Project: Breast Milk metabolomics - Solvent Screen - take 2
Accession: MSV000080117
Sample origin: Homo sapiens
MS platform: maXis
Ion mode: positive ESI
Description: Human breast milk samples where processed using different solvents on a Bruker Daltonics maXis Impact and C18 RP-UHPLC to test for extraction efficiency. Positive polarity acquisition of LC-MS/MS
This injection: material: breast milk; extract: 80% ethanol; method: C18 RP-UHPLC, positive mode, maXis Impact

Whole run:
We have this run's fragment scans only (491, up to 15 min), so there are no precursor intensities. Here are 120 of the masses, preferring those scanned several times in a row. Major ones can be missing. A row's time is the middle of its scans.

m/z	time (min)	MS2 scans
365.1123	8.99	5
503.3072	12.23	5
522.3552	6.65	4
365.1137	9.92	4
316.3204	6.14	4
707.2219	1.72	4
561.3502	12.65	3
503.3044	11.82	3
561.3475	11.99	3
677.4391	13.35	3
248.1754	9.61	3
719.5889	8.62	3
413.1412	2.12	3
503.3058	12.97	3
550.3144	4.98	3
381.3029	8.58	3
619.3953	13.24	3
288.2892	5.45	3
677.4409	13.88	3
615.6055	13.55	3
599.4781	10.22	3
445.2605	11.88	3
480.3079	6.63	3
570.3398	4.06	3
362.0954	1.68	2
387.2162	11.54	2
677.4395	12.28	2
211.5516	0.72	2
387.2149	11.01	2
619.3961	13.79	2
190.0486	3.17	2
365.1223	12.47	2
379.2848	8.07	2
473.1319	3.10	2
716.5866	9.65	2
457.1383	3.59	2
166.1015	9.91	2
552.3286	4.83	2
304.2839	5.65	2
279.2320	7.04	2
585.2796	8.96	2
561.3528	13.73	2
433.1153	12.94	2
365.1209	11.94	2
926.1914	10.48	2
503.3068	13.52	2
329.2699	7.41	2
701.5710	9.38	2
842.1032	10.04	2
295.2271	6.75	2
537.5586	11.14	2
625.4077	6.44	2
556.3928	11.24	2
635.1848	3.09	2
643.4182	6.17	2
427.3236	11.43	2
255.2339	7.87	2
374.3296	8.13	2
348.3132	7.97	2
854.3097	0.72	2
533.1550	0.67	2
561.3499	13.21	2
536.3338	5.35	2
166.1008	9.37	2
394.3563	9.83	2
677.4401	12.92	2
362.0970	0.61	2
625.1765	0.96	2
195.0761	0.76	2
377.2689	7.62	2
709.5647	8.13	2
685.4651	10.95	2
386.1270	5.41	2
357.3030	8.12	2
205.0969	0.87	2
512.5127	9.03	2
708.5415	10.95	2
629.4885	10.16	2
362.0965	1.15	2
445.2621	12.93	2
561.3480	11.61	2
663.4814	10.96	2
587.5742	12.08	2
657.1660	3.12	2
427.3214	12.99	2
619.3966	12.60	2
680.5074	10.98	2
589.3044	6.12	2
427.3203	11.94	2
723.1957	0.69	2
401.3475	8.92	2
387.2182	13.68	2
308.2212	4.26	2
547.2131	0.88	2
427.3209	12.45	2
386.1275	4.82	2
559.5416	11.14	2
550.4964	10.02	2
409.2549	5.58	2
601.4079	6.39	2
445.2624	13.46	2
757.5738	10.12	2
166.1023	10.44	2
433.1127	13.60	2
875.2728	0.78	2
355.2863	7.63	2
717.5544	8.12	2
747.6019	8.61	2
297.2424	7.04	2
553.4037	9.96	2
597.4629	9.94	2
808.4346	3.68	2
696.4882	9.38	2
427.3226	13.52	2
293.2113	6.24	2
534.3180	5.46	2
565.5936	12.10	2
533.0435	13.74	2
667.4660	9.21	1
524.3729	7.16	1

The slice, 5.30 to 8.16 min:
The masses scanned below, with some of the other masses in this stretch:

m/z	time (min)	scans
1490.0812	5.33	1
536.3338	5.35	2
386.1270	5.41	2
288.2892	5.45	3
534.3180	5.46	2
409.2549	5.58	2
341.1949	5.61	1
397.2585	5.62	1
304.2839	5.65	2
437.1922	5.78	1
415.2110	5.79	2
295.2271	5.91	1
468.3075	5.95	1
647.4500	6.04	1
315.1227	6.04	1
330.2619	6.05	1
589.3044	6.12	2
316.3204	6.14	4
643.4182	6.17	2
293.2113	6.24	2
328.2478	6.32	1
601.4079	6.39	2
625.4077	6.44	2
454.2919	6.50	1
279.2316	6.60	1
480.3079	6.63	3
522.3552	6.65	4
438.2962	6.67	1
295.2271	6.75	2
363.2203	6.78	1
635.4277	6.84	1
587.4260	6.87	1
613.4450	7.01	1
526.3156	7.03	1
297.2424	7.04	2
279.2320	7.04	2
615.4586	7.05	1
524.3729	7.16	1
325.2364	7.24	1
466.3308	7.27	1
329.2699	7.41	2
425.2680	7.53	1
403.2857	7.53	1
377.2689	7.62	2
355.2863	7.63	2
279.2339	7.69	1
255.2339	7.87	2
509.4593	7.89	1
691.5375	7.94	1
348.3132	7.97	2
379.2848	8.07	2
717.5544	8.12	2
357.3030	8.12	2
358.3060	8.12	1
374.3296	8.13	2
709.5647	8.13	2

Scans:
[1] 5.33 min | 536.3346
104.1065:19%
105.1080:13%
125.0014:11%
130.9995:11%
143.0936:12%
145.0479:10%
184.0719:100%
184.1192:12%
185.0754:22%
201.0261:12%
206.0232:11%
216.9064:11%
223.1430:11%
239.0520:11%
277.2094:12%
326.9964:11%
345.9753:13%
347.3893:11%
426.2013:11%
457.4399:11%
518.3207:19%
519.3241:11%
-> Neutral losses: H2O to 518.3207. Assigned ions: 518.3207 C26H49NO7P+, 184.0719 C5H15NO4P+, 125.0014 C2H6O4P+, 104.1065 C5H14NO+. A weak lead: PC 18:1, C26H50NO8P, [M+H]+.

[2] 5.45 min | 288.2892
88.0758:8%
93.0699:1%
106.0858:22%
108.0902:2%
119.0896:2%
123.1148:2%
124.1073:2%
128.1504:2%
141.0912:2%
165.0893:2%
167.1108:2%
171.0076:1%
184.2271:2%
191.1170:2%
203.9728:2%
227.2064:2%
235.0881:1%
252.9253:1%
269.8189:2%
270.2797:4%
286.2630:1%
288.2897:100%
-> Neutral losses: H2O to 270.2797. Assigned ions: 270.2797 C17H36NO+, 106.0858 C4H12NO2+, 93.0699 C7H9+, 88.0758 C4H10NO+. Best ion formula, uncertain: C17H38NO2+.
Chance of each structure for C17H34O2 [M+NH4]+:
  28% Methyl hexadecanoate, CCCCCCCCCCCCCCCC(=O)OC
  11% FA 17:0, CCCCCCCCCCCCCCCCC(=O)O
  61% not listed

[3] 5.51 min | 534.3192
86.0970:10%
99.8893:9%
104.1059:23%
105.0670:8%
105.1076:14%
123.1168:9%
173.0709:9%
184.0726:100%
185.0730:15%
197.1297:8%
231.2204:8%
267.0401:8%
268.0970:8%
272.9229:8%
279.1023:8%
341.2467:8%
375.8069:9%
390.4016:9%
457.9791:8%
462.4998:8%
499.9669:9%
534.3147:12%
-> Best ion formula, uncertain: C26H49NO8P+.

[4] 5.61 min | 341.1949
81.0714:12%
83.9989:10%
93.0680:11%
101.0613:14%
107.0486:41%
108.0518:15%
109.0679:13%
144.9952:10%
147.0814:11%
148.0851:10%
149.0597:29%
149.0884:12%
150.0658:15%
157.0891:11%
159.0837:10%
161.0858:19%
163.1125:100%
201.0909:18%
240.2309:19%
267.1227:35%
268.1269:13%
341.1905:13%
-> Small ions: 101.0613 C5H9O2+, 81.0714 C6H9+.

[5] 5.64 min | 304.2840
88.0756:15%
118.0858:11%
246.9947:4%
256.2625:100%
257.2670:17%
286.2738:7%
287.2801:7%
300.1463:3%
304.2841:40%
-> [M+H]+ of C17H37NO3; a weak lead is N,N-bis(2-hydroxyethyl)tridecan-1-amine oxide, CCCCCCCCCCCCC[N+]([O-])(CCO)CCO or something close to it. Class: Organonitrogen compounds.

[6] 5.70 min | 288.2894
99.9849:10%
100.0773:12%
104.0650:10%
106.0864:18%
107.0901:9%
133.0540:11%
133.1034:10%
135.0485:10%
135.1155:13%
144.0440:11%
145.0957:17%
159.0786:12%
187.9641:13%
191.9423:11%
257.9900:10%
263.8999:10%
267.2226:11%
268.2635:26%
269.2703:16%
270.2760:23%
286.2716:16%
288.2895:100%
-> Best ion formula, uncertain: C17H38NO2+.

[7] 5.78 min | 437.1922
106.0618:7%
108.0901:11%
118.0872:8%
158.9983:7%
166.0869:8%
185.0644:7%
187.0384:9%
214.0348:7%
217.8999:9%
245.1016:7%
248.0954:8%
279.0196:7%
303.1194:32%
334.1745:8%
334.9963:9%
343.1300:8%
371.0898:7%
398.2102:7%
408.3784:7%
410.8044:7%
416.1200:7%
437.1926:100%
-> Best ion formula, uncertain: C24H30NaO6+. Another ion of the same compound would help confirm this.

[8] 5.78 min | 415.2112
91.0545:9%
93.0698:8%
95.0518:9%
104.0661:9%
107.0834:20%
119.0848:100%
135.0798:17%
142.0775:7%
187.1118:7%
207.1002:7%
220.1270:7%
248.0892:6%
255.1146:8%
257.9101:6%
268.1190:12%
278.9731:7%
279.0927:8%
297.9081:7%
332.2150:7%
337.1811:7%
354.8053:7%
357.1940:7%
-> Best ion formula, uncertain: C24H31O6+. This scan alone may not settle the call.

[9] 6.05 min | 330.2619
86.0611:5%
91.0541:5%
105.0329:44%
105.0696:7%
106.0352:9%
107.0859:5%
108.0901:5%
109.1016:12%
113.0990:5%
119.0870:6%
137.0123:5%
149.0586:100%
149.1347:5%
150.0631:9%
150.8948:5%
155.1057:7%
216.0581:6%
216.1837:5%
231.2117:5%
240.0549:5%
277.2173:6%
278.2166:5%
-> Small ions: 109.1016 C8H13+, 107.0859 C8H11+, 86.0611 C4H8NO+.

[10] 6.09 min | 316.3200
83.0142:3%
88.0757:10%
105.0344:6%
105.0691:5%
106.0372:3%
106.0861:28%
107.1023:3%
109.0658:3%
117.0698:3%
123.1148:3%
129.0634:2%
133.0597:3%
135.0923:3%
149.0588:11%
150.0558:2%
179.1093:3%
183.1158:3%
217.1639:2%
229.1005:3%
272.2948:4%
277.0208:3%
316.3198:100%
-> Best ion formula, uncertain: C19H42NO2+. This scan alone may not settle the call.

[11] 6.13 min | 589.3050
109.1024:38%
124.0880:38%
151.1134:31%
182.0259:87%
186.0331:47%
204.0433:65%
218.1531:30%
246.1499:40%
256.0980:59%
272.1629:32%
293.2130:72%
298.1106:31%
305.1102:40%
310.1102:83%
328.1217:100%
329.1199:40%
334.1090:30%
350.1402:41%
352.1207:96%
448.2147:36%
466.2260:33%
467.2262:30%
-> Small ions: 151.1134 C10H15O+, 109.1024 C8H13+.

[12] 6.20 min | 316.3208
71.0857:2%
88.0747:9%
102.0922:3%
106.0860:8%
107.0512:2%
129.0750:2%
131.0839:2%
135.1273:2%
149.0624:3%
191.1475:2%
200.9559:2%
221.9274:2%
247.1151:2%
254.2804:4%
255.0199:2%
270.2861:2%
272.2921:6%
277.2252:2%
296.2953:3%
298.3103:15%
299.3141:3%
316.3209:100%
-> Neutral losses: H2O to 298.3103. C19H42NO2+; most likely C19H41NO2 as [M+H]+. No structure assigned.
Chance of each structure for C19H41NO2 [M+H]+:
  40% 2-[2-hydroxyethyl(pentadecyl)amino]ethanol, CCCCCCCCCCCCCCCN(CCO)CCO
  60% not listed

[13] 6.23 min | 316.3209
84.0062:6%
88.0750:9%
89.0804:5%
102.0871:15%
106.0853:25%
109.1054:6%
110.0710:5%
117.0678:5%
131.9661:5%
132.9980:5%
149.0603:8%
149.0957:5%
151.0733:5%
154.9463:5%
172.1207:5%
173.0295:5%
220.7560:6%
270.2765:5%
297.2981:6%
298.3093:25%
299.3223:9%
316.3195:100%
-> Neutral losses: H2O to 298.3093, C2H6O to 270.2765. Best ion formula, uncertain: C19H42NO2+.

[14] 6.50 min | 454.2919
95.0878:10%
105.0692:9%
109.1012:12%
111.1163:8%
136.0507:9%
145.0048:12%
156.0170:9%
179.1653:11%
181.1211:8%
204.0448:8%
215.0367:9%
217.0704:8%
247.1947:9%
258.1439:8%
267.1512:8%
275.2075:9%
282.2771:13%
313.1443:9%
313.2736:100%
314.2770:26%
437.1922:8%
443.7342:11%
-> Neutral losses: C2H8NO4P to 313.2736. Best ion formula, uncertain: C21H45NO7P+.

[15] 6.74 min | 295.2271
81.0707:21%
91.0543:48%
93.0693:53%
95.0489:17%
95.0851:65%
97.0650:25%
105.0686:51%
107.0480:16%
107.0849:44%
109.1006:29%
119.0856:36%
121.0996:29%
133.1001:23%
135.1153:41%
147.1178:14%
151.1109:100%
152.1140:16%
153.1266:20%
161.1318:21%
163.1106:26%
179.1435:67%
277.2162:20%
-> Neutral losses: H2O to 277.2162. C18H31O3+; most likely C18H30O3 as [M+H]+. No structure assigned.

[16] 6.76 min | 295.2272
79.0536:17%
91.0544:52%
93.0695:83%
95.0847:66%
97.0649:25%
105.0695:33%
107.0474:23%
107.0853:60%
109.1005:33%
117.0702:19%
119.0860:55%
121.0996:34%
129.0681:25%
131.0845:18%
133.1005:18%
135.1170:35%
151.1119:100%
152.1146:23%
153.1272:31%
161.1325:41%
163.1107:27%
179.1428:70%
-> Fragment formulas: 179.1428 C12H19O+, 151.1119 C10H15O+, 119.0860 C9H11+, 107.0853 C8H11+, 95.0847 C7H11+, 93.0695 C7H9+. C18H31O3+; most likely C18H30O3 as [M+H]+. No structure assigned.

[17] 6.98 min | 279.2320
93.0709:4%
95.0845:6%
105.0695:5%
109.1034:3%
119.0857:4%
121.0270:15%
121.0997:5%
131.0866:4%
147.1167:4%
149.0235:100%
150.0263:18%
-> Best ion formula, uncertain: C18H31O2+. This scan alone may not settle the call. Much of the strong signal is not assigned to this ion.

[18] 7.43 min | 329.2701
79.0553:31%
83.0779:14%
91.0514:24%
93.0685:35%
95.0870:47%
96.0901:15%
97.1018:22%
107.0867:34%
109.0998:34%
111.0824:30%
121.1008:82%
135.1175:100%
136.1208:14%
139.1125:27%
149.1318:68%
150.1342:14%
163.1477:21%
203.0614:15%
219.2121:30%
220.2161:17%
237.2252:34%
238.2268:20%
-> C19H37O4+; most likely C19H36O4 as [M+H]+. No structure assigned. Class: Glycerolipids.

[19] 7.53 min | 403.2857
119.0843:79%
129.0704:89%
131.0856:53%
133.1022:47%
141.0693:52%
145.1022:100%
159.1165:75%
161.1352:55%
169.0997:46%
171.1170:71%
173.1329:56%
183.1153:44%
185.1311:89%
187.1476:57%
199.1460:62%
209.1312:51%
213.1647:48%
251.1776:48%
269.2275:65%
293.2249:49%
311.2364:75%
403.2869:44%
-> Best ion formula, uncertain: C25H39O4+.

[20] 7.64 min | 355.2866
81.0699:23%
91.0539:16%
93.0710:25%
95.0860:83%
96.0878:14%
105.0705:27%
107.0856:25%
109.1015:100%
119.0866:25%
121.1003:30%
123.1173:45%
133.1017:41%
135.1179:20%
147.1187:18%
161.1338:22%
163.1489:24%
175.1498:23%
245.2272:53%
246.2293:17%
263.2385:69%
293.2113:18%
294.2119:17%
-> C21H39O4+; most likely C21H38O4 as [M+H]+. No structure assigned.

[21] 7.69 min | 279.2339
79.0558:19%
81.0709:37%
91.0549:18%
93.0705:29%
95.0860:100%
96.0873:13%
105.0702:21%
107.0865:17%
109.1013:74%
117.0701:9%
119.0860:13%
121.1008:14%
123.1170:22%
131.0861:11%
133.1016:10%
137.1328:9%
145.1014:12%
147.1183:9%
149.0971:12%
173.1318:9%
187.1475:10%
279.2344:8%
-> Fragments: 123.1170 C9H15+, 109.1013 C8H13+, 105.0702 C8H9+, 95.0860 C7H11+, 93.0705 C7H9+, 81.0709 C6H9+. Likely the lipid FA 18:3 (C18H30O2, [M+H]+).

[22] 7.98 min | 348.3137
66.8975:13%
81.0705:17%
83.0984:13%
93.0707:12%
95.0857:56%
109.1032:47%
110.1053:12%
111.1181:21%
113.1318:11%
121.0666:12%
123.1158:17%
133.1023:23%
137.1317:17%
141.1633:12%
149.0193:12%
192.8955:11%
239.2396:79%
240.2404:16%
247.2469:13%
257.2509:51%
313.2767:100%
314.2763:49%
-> Neutral losses: H2O + NH3 to 313.2767, C3H9NO2 to 257.2509. Best ion formula, uncertain: C19H42NO4+. Much of the strong signal is not assigned to this ion.

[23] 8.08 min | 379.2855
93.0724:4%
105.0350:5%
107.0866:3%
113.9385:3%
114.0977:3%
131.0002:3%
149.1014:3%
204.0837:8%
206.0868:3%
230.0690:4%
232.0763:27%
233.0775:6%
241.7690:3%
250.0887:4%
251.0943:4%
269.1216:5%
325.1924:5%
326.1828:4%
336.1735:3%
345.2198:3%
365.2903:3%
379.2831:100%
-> Composition C21H40NaO4+; not identified further. Another ion of the same compound would help confirm this.

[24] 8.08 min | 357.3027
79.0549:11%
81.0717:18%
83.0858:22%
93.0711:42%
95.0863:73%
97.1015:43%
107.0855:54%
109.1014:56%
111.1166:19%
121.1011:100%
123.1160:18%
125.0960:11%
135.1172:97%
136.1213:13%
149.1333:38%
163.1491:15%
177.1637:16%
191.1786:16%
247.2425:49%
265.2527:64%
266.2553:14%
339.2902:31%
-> Assigned product ions: 265.2527 C18H33O+, 135.1172 C10H15+, 121.1011 C9H13+, 95.0863 C7H11+. Lipid MG 18:1 (C21H40O4, [M+H]+), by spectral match.

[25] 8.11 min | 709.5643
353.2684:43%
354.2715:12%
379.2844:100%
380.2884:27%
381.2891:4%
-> Tentative formulas, best first: C41H78N2O5P+, score 0.08.

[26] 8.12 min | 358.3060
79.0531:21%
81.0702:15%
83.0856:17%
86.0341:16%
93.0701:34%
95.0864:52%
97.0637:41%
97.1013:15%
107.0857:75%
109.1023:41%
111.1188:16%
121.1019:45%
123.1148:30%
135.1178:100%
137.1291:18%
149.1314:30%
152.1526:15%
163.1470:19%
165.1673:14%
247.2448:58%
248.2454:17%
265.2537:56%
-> Best ion formula, uncertain: C21H41O4+. What was isolated is the M+1 isotope of that ion.

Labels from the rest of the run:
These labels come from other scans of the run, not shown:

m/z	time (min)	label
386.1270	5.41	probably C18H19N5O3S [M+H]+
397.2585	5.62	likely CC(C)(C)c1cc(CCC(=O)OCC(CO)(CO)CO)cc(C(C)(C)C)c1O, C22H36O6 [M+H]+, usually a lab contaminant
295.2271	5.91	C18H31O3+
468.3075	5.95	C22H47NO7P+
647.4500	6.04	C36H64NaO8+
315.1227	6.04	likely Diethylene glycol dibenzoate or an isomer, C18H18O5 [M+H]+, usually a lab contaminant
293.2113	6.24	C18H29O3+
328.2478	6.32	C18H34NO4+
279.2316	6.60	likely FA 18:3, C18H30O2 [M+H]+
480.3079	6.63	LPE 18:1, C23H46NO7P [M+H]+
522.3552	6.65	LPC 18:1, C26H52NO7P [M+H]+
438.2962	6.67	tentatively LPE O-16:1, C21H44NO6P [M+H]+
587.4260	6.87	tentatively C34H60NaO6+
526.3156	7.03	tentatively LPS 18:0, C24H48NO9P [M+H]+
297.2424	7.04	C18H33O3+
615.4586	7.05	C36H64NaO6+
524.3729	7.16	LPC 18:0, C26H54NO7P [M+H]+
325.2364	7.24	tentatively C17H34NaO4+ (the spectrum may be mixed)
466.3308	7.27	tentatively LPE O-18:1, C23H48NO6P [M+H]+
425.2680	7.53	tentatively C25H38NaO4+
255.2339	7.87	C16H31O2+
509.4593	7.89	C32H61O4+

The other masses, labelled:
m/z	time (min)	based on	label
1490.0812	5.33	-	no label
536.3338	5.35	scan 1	tentatively PC 18:1, C26H50NO8P [M+H]+
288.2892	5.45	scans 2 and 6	tentatively C17H38NO2+
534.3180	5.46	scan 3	tentatively C26H49NO8P+
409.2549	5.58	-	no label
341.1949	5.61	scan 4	no label
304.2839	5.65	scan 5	tentatively N,N-bis(2-hydroxyethyl)tridecan-1-amine oxide or an isomer, C17H37NO3 [M+H]+, usually a lab contaminant
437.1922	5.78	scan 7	tentatively C24H30NaO6+
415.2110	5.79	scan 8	tentatively C24H31O6+
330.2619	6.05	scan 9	no label
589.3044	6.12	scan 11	no label
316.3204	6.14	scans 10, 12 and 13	probably C19H41NO2 [M+H]+
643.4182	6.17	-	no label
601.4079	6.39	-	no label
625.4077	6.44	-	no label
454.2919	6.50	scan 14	tentatively C21H45NO7P+
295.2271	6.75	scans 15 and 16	probably C18H30O3 [M+H]+
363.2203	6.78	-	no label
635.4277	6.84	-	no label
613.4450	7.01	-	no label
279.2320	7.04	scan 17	tentatively C18H31O2+ (the spectrum may be mixed)
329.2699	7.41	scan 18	probably C19H36O4 [M+H]+
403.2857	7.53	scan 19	tentatively C25H39O4+
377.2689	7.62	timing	probably [M+Na]+ of the molecule that gives 355.2863 (C21H38O4)
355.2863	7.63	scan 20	probably C21H38O4 [M+H]+
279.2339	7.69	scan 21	likely FA 18:3, C18H30O2 [M+H]+
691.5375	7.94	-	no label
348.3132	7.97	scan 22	tentatively C19H42NO4+ (the spectrum may be mixed)
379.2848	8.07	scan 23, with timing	probably [M+Na]+ of the molecule that gives 357.3030 (putatively MG 18:1)
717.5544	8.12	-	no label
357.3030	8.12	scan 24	putatively MG 18:1, C21H40O4 [M+H]+
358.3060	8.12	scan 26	perhaps an isotope peak of C21H41O4+
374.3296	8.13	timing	probably [M+NH4]+ of the molecule that gives 357.3030 (putatively MG 18:1)
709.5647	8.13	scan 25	no label

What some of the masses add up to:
- At 7.63 min, 2 masses probably come from one molecule, C21H38O4: 355.2863 [M+H]+ and 377.2689 [M+Na]+.
- At 8.12 min, 3 masses probably come from one molecule, putatively MG 18:1 (C21H40O4): 357.3030 [M+H]+, 379.2848 [M+Na]+ and 374.3296 [M+NH4]+.